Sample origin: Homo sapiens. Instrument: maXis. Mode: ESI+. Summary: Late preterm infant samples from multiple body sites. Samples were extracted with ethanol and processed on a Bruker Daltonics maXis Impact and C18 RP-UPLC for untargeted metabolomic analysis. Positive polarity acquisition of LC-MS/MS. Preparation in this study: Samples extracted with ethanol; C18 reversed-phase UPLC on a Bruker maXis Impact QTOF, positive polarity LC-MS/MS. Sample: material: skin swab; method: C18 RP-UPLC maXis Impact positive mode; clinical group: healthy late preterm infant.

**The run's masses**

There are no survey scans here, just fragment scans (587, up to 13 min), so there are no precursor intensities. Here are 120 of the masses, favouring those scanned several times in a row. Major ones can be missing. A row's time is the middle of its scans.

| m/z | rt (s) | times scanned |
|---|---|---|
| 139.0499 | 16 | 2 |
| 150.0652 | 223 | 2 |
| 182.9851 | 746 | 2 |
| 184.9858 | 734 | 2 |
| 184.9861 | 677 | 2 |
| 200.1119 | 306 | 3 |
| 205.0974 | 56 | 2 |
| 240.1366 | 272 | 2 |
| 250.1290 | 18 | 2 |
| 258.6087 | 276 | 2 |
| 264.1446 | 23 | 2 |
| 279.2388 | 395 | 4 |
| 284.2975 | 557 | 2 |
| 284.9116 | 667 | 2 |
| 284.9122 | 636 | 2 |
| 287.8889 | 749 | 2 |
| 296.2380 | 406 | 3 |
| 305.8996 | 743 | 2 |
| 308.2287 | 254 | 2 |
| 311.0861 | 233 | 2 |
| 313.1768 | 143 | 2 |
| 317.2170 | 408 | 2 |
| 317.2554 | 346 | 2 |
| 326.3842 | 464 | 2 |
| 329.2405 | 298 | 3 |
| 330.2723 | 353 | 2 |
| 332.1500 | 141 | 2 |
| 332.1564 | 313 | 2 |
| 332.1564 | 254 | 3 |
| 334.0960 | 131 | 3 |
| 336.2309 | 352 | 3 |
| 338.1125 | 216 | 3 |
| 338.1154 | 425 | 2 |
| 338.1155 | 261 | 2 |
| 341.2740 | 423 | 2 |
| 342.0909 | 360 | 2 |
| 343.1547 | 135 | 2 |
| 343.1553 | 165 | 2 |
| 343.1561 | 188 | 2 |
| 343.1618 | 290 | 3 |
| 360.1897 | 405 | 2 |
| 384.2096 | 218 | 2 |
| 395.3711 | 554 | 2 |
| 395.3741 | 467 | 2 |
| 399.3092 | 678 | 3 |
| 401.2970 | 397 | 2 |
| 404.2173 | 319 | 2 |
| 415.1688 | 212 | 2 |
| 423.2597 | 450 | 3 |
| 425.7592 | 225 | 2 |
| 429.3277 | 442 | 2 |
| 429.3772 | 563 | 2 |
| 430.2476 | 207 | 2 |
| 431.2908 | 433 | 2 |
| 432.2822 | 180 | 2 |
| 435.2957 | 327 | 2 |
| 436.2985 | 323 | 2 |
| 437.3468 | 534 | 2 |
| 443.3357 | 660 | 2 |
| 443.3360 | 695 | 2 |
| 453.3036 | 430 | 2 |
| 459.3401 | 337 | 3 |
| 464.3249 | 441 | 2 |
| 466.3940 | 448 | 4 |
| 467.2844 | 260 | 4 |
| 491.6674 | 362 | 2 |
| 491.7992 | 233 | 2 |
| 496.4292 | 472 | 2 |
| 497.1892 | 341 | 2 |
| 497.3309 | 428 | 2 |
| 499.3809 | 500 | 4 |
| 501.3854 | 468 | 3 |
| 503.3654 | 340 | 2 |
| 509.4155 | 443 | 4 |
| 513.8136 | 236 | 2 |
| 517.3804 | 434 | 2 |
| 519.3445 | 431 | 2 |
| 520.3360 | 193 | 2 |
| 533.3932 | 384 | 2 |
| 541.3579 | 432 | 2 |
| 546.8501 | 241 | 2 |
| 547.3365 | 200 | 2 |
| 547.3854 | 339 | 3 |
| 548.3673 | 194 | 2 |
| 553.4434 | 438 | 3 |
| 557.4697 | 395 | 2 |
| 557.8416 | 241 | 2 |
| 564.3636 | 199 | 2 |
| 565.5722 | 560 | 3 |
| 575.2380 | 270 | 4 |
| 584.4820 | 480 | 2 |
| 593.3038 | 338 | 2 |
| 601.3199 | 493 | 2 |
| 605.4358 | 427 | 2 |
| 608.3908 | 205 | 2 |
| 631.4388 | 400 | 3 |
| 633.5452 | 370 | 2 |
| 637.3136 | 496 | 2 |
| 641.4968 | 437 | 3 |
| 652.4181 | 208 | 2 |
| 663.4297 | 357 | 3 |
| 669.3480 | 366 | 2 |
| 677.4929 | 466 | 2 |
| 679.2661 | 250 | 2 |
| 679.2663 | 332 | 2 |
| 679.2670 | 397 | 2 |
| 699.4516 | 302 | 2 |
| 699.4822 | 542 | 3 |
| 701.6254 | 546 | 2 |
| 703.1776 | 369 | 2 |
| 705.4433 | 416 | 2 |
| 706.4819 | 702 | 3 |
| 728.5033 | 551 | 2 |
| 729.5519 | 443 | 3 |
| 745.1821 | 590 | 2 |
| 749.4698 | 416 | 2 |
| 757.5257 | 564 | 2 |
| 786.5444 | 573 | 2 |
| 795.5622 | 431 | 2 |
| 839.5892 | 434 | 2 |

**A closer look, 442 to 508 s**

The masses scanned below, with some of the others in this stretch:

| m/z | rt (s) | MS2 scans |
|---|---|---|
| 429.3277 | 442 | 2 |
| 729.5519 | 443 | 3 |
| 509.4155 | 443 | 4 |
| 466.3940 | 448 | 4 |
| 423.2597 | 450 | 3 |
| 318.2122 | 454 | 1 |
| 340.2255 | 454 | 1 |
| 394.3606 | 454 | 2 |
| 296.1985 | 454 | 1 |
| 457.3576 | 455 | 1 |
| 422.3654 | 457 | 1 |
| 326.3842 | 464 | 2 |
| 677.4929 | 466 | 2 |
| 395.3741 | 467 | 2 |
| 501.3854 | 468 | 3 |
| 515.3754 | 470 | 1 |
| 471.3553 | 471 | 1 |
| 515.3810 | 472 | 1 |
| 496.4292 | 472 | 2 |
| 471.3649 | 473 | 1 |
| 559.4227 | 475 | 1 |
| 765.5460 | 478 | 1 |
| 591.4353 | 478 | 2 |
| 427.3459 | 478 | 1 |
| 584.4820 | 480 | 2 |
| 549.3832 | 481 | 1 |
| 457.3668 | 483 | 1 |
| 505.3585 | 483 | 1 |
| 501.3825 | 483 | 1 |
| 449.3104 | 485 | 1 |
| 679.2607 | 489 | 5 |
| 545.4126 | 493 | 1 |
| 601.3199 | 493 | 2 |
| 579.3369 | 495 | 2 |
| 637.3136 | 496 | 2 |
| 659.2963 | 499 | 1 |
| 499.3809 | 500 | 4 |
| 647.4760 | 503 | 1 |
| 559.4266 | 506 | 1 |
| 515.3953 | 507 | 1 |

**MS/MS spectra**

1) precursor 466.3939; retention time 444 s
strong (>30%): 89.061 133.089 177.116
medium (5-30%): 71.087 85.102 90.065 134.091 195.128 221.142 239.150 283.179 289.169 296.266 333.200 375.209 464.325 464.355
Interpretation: By mass alone: 89.061 C4H9O2+, 85.102 C6H13+, 71.087 C5H11+. Possible markers: 89.061 (polyethylene glycol unit).

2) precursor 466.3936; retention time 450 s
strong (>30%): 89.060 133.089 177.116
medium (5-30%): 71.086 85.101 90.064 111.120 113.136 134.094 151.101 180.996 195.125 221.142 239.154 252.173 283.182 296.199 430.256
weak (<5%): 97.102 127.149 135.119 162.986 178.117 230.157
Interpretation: By mass alone: 89.060 C4H9O2+, 85.101 C6H13+, 71.086 C5H11+. Possible markers: 89.060 (polyethylene glycol unit).

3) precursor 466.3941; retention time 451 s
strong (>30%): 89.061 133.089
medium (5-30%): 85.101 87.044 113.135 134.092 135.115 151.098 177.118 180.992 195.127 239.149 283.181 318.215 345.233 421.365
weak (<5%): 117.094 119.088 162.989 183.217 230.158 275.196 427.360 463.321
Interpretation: By mass alone: 89.061 C4H9O2+, 87.044 C4H7O2+, 85.101 C6H13+. Possible markers: 89.061 (polyethylene glycol unit).

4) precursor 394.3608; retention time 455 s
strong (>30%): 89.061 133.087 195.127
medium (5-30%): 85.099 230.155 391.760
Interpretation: By mass alone: 89.061 C4H9O2+, 85.099 C6H13+. Possible markers: 89.061 (polyethylene glycol unit).

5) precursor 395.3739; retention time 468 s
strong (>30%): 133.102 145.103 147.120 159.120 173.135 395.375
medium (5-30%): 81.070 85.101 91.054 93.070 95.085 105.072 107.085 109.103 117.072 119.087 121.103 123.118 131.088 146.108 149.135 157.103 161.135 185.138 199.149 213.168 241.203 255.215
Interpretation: By mass alone: 123.118 C9H15+, 109.103 C8H13+, 85.101 C6H13+, 81.070 C6H9+.

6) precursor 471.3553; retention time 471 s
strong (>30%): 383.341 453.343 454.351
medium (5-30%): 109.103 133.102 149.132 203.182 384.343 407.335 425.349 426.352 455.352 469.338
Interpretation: Best ion formula, uncertain: C29H47N2O3+. This scan alone may not settle the call.
Peak formulas, by exact mass: 453.343 = C29H45N2O2+; 425.349 = C28H45N2O+; 383.341 = C26H43N2+; 203.182 = C15H23+; 149.132 = C11H17+; 133.102 = C10H13+

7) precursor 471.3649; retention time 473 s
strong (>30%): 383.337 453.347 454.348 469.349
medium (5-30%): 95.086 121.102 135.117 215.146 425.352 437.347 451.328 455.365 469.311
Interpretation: By mass alone: 121.102 C9H13+, 95.086 C7H11+.

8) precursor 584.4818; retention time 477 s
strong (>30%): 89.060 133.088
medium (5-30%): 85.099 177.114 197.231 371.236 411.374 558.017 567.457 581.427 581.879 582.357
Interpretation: Neutral losses: NH3 to 567.457. By mass alone: 89.060 C4H9O2+. Possible markers: 89.060 (polyethylene glycol unit).

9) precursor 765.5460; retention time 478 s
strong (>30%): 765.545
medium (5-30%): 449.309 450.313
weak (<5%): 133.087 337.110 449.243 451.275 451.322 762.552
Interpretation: Best ion formula, uncertain: C42H79NaO8P+. Another ion of the same compound would help confirm this.

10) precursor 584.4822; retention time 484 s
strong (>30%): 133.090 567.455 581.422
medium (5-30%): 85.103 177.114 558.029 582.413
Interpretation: Neutral losses: NH3 to 567.455. By mass alone: 85.103 C6H13+.

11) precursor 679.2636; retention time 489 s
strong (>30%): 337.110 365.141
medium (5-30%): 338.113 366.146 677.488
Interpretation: Tentative formulas, best first: C33H43O15+, score 0.20.

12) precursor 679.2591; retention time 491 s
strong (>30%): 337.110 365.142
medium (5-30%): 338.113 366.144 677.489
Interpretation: Tentative formulas, best first: C33H43O15+, score 0.36.

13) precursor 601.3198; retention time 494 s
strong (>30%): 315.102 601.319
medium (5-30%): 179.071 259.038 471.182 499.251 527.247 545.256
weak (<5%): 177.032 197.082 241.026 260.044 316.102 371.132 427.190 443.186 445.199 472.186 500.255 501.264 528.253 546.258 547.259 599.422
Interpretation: Neutral losses: C4H8 to 545.256. Tentative formulas, best first: C37H45O7+, score 0.13.

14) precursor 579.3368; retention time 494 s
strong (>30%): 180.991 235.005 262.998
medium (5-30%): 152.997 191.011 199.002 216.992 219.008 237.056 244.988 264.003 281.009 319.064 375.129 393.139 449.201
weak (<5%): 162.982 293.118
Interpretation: Best ion formula, uncertain: C28H52O10P+. This scan alone may not settle the call.

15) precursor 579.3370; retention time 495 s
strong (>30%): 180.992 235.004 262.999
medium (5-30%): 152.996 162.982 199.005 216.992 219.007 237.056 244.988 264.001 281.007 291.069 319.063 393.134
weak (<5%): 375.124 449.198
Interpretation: Best ion formula, uncertain: C28H52O10P+. This scan alone may not settle the call.

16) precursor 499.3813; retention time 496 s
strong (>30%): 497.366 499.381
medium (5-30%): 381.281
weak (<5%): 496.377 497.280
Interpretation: Best ion formula, uncertain: C32H51O4+. This scan alone may not settle the call.

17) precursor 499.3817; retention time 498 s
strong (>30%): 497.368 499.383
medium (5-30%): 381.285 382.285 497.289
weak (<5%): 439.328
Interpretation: Best ion formula, uncertain: C32H51O4+. This scan alone may not settle the call.

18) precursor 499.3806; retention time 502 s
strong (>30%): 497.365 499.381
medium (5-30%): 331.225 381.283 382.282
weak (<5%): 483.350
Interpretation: Best ion formula, uncertain: C30H52NaO4+. This scan alone may not settle the call.

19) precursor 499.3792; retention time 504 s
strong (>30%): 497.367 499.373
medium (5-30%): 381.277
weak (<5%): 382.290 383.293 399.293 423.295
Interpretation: Best ion formula, uncertain: C32H51O4+. This scan alone may not settle the call.

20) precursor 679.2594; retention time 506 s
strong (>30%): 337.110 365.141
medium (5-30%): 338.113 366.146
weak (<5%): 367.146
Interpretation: Tentative formulas, best first: C33H43O15+, score 0.34.

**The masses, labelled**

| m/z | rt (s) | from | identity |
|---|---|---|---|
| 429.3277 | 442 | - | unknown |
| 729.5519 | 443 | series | likely an ethoxylated polymer, in a series with steps of C2H4O |
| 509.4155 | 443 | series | likely an ethoxylated polymer, in a series with steps of C2H4O |
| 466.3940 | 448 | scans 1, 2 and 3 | unknown |
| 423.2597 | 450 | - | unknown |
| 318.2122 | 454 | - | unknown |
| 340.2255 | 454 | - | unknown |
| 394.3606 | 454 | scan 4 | unknown |
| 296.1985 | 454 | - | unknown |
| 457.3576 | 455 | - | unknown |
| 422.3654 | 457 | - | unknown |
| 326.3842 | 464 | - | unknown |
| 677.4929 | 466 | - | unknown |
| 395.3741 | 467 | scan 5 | unknown |
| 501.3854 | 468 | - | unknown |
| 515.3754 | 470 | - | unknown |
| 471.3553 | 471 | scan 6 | tentatively C29H47N2O3+ |
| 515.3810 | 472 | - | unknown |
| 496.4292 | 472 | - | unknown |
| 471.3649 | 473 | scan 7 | unknown |
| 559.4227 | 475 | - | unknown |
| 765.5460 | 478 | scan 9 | tentatively C42H79NaO8P+ |
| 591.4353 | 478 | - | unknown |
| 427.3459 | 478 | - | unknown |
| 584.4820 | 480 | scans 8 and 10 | unknown |
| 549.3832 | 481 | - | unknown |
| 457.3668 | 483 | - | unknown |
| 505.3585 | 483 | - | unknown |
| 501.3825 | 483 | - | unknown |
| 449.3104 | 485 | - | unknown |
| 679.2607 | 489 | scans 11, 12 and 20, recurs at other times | unknown (perhaps background, or a peak's tail) |
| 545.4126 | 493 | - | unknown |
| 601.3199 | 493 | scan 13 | unknown |
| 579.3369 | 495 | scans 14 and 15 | tentatively C28H52O10P+ |
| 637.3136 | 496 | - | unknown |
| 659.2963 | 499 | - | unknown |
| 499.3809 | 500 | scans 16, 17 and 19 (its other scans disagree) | tentatively C32H51O4+ |
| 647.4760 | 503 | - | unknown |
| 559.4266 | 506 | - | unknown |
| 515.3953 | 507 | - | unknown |